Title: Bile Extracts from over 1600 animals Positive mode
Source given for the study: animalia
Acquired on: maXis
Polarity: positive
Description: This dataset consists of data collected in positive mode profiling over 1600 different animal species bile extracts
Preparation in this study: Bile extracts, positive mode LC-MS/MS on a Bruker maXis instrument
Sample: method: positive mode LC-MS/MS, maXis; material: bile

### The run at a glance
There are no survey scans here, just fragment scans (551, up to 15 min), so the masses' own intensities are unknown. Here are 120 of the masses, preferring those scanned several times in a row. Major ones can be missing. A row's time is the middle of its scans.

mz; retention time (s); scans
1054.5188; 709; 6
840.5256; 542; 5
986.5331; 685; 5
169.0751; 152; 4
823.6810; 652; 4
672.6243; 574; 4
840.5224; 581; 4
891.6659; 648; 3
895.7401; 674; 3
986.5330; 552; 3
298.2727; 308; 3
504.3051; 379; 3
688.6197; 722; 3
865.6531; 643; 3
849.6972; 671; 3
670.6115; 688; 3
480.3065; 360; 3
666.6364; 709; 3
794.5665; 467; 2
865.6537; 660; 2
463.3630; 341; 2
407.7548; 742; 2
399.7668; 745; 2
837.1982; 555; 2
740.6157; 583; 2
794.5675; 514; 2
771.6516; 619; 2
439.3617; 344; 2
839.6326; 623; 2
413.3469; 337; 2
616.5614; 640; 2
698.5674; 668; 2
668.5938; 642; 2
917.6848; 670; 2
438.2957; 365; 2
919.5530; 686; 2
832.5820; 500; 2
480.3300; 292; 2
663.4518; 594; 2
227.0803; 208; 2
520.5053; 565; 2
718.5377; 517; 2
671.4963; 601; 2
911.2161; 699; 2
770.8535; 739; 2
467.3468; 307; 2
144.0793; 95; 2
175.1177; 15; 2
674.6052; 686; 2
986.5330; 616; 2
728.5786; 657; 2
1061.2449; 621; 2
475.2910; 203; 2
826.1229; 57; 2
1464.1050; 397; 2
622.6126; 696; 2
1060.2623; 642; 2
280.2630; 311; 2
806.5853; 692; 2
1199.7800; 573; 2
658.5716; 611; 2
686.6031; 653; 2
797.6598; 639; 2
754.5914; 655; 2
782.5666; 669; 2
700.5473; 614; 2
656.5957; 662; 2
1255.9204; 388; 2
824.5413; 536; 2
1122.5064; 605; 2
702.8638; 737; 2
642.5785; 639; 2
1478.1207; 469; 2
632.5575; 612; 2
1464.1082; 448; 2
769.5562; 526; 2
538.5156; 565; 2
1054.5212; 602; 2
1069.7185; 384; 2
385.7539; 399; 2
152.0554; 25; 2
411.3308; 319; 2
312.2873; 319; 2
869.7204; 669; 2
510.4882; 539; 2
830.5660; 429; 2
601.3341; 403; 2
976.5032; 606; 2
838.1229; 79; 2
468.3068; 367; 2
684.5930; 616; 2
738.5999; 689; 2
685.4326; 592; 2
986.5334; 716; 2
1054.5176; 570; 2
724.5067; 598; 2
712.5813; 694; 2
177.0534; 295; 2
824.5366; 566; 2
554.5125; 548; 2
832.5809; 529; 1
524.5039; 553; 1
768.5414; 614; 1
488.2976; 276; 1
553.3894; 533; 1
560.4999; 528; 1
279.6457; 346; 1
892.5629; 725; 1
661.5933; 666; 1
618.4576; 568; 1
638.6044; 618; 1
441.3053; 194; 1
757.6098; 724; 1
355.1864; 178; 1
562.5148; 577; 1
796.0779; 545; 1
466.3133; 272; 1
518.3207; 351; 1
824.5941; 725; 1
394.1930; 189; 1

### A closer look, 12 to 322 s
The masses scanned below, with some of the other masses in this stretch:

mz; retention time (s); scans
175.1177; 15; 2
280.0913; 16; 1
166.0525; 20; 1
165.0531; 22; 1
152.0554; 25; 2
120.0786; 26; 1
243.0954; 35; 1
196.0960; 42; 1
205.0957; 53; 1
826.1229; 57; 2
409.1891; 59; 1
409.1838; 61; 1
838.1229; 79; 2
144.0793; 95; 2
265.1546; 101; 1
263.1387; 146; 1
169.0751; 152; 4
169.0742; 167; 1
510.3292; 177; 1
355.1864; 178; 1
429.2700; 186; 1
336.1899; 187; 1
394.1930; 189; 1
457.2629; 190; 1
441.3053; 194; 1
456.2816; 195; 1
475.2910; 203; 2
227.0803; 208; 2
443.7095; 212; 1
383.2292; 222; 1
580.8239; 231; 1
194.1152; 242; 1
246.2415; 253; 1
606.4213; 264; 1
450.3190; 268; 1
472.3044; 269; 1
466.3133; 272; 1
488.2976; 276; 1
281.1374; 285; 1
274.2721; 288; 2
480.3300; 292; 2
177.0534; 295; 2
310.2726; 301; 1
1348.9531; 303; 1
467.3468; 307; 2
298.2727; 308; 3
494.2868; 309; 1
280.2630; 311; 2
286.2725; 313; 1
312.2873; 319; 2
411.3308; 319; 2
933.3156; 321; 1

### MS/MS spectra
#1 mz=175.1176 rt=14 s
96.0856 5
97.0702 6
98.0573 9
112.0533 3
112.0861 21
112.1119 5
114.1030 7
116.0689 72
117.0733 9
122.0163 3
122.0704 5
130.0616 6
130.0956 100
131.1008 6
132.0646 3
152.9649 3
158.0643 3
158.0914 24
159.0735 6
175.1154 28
Composition C6H15N4O2+; not identified further. Likely class: Carboxylic acids and derivatives.
Peak assignments: m/z 112.0861 C5H10N3+ (loss of CH5NO2); m/z 114.1030 C5H12N3+ (loss of CH3NO2); m/z 122.0704 C6H8N3+ (loss of 2 H2O + NH3); m/z 130.0616 C4H8N3O2+ (loss of C2H7N); m/z 130.0956 C5H12N3O+ (loss of CH3NO); m/z 158.0914 C6H12N3O2+ (loss of NH3)

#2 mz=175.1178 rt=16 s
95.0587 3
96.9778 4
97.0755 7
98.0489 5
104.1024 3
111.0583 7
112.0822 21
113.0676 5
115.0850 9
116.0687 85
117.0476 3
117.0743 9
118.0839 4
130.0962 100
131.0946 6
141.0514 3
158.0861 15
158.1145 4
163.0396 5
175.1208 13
Likely Arginine, NC(N)=NCCCC(N)C(=O)O (C6H14N4O2, [M+H]+). Likely class: Carboxylic acids and derivatives.
Peak assignments: m/z 97.0755 C5H9N2+ (loss of CH6N2O2); m/z 115.0850 C5H11N2O+ (loss of CH4N2O); m/z 130.0962 C5H12N3O+ (loss of CH3NO)
Structure candidates for C6H14N4O2 [M+H]+, most likely first: 0.80 Arginine, NC(N)=NCCCC(N)C(=O)O; 0.20 something else

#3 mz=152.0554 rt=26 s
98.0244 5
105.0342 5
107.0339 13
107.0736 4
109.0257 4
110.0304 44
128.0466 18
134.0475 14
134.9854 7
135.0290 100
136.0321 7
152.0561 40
Composition C5H6N5O+; not identified further. A better scan would help confirm this.
Peak assignments: m/z 107.0339 C4H3N4+ (loss of CH3NO); m/z 135.0290 C5H3N4O+ (loss of NH3); m/z 152.0561 C5H6N5O+ precursor

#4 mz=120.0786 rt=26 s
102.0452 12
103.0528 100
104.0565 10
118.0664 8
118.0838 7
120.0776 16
Composition C8H10N+; not identified further.
Peak assignments: m/z 103.0528 C8H7+ (loss of NH3)

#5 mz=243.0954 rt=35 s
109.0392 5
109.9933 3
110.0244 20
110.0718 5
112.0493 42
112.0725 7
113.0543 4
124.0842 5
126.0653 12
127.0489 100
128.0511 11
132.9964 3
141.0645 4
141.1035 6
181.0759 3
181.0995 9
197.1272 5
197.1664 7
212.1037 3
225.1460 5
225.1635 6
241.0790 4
Ion C10H15N2O5+, likely [M+H]+ of C10H14N2O5; structure open.
Peak assignments: m/z 109.0392 C5H5N2O+ (loss of C5H10O4); m/z 110.0244 C5H4NO2+ (loss of C5H11NO3); m/z 127.0489 C5H7N2O2+ (loss of C5H8O3); m/z 141.0645 C6H9N2O2+ (loss of C4H6O3)
Structure candidates for C10H14N2O5 [M+H]+, most likely first: 0.08 Cc1cn(CC2COC(CO)O2)c(=O)[nH]c1=O; 0.07 Thymidine, Cc1cn(C2CC(O)C(CO)O2)c(=O)[nH]c1=O; 0.06 5-Methyl-3-deoxyuridine, Cc1cn(C2OC(CO)CC2O)c(=O)[nH]c1=O; 0.79 something else

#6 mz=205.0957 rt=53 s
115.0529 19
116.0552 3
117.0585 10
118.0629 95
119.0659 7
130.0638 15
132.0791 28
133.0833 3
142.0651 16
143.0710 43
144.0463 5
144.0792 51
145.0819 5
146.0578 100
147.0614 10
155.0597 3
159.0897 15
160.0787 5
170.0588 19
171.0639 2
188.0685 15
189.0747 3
Level 2: Tryptophan | C11H12N2O2 | [M+H]+ | [nH]1cc(CC(N)C(=O)O)c2ccccc12. Compound class: Indoles and derivatives.
Peak assignments: m/z 115.0529 C9H7+ (loss of C2H6N2O2); m/z 118.0629 C8H8N+ (loss of C3H5NO2); m/z 130.0638 C9H8N+ indolylmethyl (quinolinium); m/z 132.0791 C9H10N+ (loss of C2H3NO2); m/z 142.0651 C10H8N+ (loss of CH5NO2); m/z 144.0792 C10H10N+ (loss of CH3NO2); m/z 146.0578 C9H8NO+ (loss of C2H5NO); m/z 159.0897 C10H11N2+ tryptophan immonium; m/z 170.0588 C11H8NO+ (loss of H2O + NH3); m/z 188.0685 C11H10NO2+ (loss of NH3)

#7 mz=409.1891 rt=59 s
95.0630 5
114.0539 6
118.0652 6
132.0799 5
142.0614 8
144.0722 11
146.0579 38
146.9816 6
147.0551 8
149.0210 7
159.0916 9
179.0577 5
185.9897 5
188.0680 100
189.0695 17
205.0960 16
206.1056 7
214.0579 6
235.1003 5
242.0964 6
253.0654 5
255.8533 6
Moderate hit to Tryptophan, c1ccc2c(CC(N)C(=O)O)c[nH]c2c1; C11H12N2O2 as [2M+H]+. The formula is firmer than the structure. Compound class: Indoles and derivatives.
Peak assignments: m/z 118.0652 C8H8N+; m/z 132.0799 C9H10N+; m/z 142.0614 C5H8N3O2+; m/z 159.0916 C10H11N2+; m/z 205.0960 C11H13N2O2+

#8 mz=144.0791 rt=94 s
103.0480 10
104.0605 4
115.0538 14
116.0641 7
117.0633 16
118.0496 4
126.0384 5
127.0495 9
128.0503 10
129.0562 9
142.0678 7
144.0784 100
Ion formula probably C10H10N+.

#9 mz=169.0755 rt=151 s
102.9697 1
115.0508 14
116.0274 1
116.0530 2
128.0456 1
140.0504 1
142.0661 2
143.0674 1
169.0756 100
Composition C11H9N2+; not identified further. A better scan would help confirm this.

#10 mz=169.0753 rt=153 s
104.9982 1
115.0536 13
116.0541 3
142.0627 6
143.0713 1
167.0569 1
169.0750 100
Tentatively Norharman, c1ccc2c(c1)[nH]c1cnccc12 (C11H8N2, [M+H]+). Likely class: Indoles and derivatives. A better scan would help confirm this.
Peak assignments: m/z 115.0536 C9H7+ (loss of C2H2N2); m/z 169.0750 C11H9N2+ precursor
Structure candidates for C11H8N2 [M+H]+, most likely first: 0.58 Norharman, c1ccc2c(c1)[nH]c1cnccc12; 0.04 Carboline, c1ccc2c(c1)[nH]c1ncccc12; 0.38 something else

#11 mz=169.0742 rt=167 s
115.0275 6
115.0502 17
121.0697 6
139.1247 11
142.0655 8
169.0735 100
Ion C11H9N2+, likely [M+H]+ of C11H8N2; structure open.

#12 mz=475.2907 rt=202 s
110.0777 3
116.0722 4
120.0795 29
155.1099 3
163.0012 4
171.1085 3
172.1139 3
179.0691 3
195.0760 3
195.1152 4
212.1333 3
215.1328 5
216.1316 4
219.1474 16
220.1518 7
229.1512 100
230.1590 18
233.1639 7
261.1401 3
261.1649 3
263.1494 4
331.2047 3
Ion C25H39N4O5+, likely [M+H]+ of C25H38N4O5; structure open.
Peak assignments: m/z 120.0795 C8H10N+; m/z 216.1316 C9H18N3O3+; m/z 219.1474 C13H19N2O+; m/z 229.1512 C11H21N2O3+; m/z 233.1639 C14H21N2O+
Structure candidates for C25H38N4O5 [M+H]+, most likely first: 0.12 CCC(C)C(NC(=O)C1CCCN1C(=O)C(Cc1ccccc1)NC(=O)C(N)C(C)C)C(=O)O (in silico); 0.05 CC(C)CC(NC(=O)C1CCCN1C(=O)C(Cc1ccccc1)NC(=O)C(N)C(C)C)C(=O)O (in silico); 0.83 something else

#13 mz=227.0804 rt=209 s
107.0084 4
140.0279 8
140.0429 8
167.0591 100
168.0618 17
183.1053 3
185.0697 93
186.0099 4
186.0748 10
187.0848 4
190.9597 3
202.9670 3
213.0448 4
Ion C13H11N2O2+, likely [M+H]+ of C13H10N2O2; structure open. A better scan would help confirm this.
Peak assignments: m/z 167.0591 C11H7N2+ (loss of C2H4O2); m/z 185.0697 C11H9N2O+ (loss of C2H2O)
Structure candidates for C13H10N2O2 [M+H]+, most likely first: 0.41 methyl 9H-pyrido[3,4-b]indole-3-carboxylate, COC(=O)c1cc2c(cn1)[nH]c1ccccc12; 0.16 COC(=O)c1nccc2c1[nH]c1ccccc12; 0.43 something else

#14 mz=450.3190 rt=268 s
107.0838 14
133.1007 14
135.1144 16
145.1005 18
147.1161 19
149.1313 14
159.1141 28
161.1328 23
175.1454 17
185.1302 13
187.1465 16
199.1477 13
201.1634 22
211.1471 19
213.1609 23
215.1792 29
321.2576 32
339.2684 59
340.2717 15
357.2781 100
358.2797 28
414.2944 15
[M+H]+ of C26H43NO5: glycodeoxycholic acid, CC(CCC(=O)NCC(=O)O)C1CCC2C3CCC4CC(O)CCC4(C)C3CC(O)C12C, or an isomer much like it. Likely class: Steroids and steroid derivatives.
Peak assignments: m/z 107.0838 C8H11+; m/z 133.1007 C10H13+; m/z 145.1005 C11H13+; m/z 147.1161 C11H15+; m/z 149.1313 C11H17+; m/z 161.1328 C12H17+; m/z 185.1302 C14H17+; m/z 187.1465 C14H19+; m/z 199.1477 C15H19+; m/z 201.1634 C15H21+; m/z 211.1471 C16H19+; m/z 213.1609 C16H21+; m/z 215.1792 C16H23+; m/z 321.2576 C24H33+; m/z 339.2684 C24H35O+; m/z 357.2781 C24H37O2+ (loss of C2H7NO3); m/z 414.2944 C26H40NO3+ (loss of 2 H2O)
Structure candidates for C26H43NO5 [M+H]+, most likely first: 0.42 glycodeoxycholic acid, CC(CCC(=O)NCC(=O)O)C1CCC2C3CCC4CC(O)CCC4(C)C3CC(O)C12C; 0.58 something else

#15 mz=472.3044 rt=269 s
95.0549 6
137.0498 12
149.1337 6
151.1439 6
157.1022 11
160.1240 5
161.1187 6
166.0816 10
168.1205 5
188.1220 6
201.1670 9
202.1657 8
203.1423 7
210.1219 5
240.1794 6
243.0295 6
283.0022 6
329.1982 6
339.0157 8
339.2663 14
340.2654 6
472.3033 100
Elutes with scan 14, and the two masses fit one molecule, C26H43NO5, as [M+H]+ there and [M+Na]+ here. The ion is then C26H43NNaO5+.

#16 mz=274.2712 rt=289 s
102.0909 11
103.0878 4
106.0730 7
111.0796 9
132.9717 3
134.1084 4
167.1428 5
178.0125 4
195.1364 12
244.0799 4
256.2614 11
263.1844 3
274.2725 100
Ion formula probably C16H36NO2+. A better scan would help confirm this.

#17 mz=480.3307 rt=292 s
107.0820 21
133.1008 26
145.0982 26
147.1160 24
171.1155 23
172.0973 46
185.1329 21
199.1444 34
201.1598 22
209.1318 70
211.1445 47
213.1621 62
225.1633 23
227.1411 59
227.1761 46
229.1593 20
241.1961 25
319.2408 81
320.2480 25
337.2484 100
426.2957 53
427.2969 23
Level 3: C27H45NO6 | [M+H]+ | Ala-CA or isomer | CC(NC(=O)CCC(C)C1CCC2C3C(O)CC4CC(O)CCC4(C)C3CC(O)C12C)C(=O)O.
Peak assignments: m/z 133.1008 C10H13+; m/z 147.1160 C11H15+; m/z 171.1155 C13H15+; m/z 172.0973 C8H14NO3+; m/z 185.1329 C14H17+; m/z 209.1318 C16H17+; m/z 213.1621 C16H21+; m/z 225.1633 C17H21+; m/z 227.1411 C16H19O+; m/z 227.1761 C17H23+; m/z 229.1593 C16H21O+; m/z 241.1961 C18H25+; m/z 319.2408 C24H31+; m/z 337.2484 C24H33O+; m/z 426.2957 C27H40NO3+ (loss of 3 H2O)

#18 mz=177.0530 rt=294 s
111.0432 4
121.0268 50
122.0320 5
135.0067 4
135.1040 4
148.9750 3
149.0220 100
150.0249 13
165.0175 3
Tentatively Monoethyl phthalate, CCOC(=O)c1ccccc1C(=O)O (C10H10O4, [M+H-H2O]+). Likely class: Benzene and substituted derivatives.
Peak assignments: m/z 121.0268 C7H5O2+ (loss of C3H4O); m/z 149.0220 C8H5O3+ (loss of C2H4)
Structure candidates for C10H10O4 [M+H-H2O]+, most likely first: 0.60 Monoethyl phthalate, CCOC(=O)c1ccccc1C(=O)O; 0.40 something else

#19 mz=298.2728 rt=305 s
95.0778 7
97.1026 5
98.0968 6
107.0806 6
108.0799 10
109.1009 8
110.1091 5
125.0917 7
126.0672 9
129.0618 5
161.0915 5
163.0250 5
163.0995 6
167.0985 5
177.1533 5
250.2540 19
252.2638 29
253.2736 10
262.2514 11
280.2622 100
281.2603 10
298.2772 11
Ion C18H36NO2+, likely [M+H]+ of C18H35NO2; structure open.
Peak assignments: m/z 98.0968 C6H12N+; m/z 108.0799 C7H10N+; m/z 109.1009 C8H13+ (loss of C10H23NO2); m/z 250.2540 C17H32N+ (loss of CH4O2); m/z 262.2514 C18H32N+ (loss of 2 H2O); m/z 280.2622 C18H34NO+ (loss of H2O)
Structure candidates for C18H35NO2 [M+H]+, most likely first: 0.23 Cassine, CC(=O)CCCCCCCCCCC1CCC(O)C(C)N1; 0.77 something else

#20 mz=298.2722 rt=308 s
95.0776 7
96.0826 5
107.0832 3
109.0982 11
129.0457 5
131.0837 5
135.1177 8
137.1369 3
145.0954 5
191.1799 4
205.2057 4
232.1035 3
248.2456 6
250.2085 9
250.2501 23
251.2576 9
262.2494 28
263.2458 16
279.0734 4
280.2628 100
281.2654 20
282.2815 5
Ion C18H36NO2+, likely [M+H]+ of C18H35NO2; structure open. A better scan would help confirm this.
Peak assignments: m/z 131.0837 C10H11+; m/z 135.1177 C10H15+; m/z 250.2501 C17H32N+ (loss of CH4O2); m/z 262.2494 C18H32N+ (loss of 2 H2O); m/z 280.2628 C18H34NO+ (loss of H2O)

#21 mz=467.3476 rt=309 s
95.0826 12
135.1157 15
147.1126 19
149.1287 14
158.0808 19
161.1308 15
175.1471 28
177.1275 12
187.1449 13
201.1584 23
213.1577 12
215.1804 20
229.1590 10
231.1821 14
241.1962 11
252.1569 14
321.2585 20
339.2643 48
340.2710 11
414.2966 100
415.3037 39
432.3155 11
Likely Glycoursodeoxycholic acid, CC(CCC(=O)NCC(=O)O)C1CCC2C3C(O)CC4CC(O)CCC4(C)C3CCC12C or a close isomer (C26H43NO5, [M+NH4]+). Likely class: Steroids and steroid derivatives.
Peak assignments: m/z 135.1157 C10H15+; m/z 147.1126 C6H15N2O2+; m/z 149.1287 C6H17N2O2+; m/z 158.0808 C7H12NO3+; m/z 161.1308 C12H17+; m/z 175.1471 C13H19+; m/z 177.1275 C12H17O+; m/z 187.1449 C9H19N2O2+; m/z 201.1584 C10H21N2O2+; m/z 213.1577 C11H21N2O2+; m/z 215.1804 C16H23+; m/z 229.1590 C16H21O+; m/z 241.1962 C18H25+; m/z 252.1569 C14H22NO3+; m/z 321.2585 C24H33+; m/z 414.2966 C26H40NO3+ (loss of 2 H2O + NH3)

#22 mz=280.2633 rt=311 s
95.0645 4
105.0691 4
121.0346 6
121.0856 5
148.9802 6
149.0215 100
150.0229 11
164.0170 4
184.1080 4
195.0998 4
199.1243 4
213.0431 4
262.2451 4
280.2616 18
Composition C18H34NO+; not identified further. A better scan would help confirm this. Some main peaks are unassigned, so the spectrum may be mixed.

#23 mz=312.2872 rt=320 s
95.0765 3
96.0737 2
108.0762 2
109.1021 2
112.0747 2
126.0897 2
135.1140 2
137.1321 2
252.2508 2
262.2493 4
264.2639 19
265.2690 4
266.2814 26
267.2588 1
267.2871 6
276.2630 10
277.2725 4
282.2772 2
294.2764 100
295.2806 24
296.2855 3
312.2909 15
Composition C19H38NO2+; not identified further.
Peak assignments: m/z 266.2814 C18H36N+ (loss of CH2O2); m/z 294.2764 C19H36NO+ (loss of H2O); m/z 312.2909 C19H38NO2+ precursor

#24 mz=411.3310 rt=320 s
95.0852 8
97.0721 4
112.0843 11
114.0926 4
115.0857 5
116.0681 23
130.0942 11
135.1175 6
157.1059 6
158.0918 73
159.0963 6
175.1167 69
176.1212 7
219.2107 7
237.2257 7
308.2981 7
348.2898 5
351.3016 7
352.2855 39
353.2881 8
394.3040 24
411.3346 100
Ion C22H43N4O3+, likely [M+H]+ of C22H42N4O3; structure open. Likely class: Carboxylic acids and derivatives.
Peak assignments: m/z 95.0852 C7H11+; m/z 115.0857 C5H11N2O+; m/z 135.1175 C10H15+; m/z 158.0918 C6H12N3O2+; m/z 175.1167 C6H15N4O2+; m/z 219.2107 C16H27+ (loss of C6H16N4O3); m/z 351.3016 C21H39N2O2+ (loss of CH4N2O); m/z 352.2855 C21H38NO3+ (loss of CH5N3); m/z 394.3040 C22H40N3O3+ (loss of NH3); m/z 411.3346 C22H43N4O3+ precursor

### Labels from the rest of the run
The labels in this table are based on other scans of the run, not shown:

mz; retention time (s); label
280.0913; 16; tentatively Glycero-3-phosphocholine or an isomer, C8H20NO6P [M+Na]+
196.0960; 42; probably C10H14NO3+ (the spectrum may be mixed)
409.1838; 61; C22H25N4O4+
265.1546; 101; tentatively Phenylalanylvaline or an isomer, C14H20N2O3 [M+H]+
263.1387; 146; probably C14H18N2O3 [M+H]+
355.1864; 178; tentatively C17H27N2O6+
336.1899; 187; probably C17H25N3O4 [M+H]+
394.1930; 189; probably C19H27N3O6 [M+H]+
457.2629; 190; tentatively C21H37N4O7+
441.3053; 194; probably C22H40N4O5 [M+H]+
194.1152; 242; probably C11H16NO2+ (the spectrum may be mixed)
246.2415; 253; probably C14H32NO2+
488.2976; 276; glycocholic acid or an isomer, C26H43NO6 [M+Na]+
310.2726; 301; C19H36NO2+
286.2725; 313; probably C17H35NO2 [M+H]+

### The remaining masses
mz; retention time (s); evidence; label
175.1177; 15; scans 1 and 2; likely Arginine, C6H14N4O2 [M+H]+
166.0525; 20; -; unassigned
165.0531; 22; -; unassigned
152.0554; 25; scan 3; probably C5H6N5O+
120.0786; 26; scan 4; C8H10N+
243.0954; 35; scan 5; probably C10H14N2O5 [M+H]+
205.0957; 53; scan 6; putatively Tryptophan, C11H12N2O2 [M+H]+
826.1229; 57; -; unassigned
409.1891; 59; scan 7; tentatively Tryptophan or an isomer, C11H12N2O2 [2M+H]+
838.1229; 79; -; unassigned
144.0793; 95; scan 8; tentatively C10H10N+
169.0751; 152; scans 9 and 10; tentatively Norharman, C11H8N2 [M+H]+
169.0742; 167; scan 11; probably C11H8N2 [M+H]+
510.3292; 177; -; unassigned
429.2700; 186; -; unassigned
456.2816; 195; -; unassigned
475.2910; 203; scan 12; probably C25H38N4O5 [M+H]+
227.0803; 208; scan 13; probably C13H10N2O2 [M+H]+
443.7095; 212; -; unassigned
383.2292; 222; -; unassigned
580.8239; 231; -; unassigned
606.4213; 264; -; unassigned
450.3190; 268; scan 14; glycodeoxycholic acid or an isomer, C26H43NO5 [M+H]+
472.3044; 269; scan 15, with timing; probably [M+Na]+ of the molecule that gives 450.3190 (glycodeoxycholic acid or an isomer)
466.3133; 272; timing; probably [M+H]+ of the molecule that gives 488.2976 (glycocholic acid or an isomer)
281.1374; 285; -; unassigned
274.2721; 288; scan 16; tentatively C16H36NO2+
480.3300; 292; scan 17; tentatively Ala-CA or an isomer, C27H45NO6 [M+H]+
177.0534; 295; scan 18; tentatively Monoethyl phthalate, C10H10O4 [M+H-H2O]+, usually a lab contaminant
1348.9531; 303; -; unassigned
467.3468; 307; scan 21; likely Glycoursodeoxycholic acid or an isomer, C26H43NO5 [M+NH4]+
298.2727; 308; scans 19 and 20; probably C18H35NO2 [M+H]+
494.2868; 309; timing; probably [M+2Na-H]+ of the molecule that gives 467.3468 (likely Glycoursodeoxycholic acid or an isomer)
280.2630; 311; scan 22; probably C18H34NO+ (the spectrum may be mixed)
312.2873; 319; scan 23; C19H38NO2+
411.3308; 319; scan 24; probably C22H42N4O3 [M+H]+
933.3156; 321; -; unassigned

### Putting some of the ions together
- At 268 s, 2 masses probably come from one molecule, glycodeoxycholic acid or an isomer (C26H43NO5): 450.3190 [M+H]+ and 472.3044 [M+Na]+.
- At 276 s, 2 masses probably come from one molecule, glycocholic acid or an isomer (C26H43NO6): 488.2976 [M+Na]+ and 466.3133 [M+H]+.
- At 307 s, 2 masses probably come from one molecule, likely Glycoursodeoxycholic acid or an isomer (C26H43NO5): 467.3468 [M+NH4]+ and 494.2868 [M+2Na-H]+.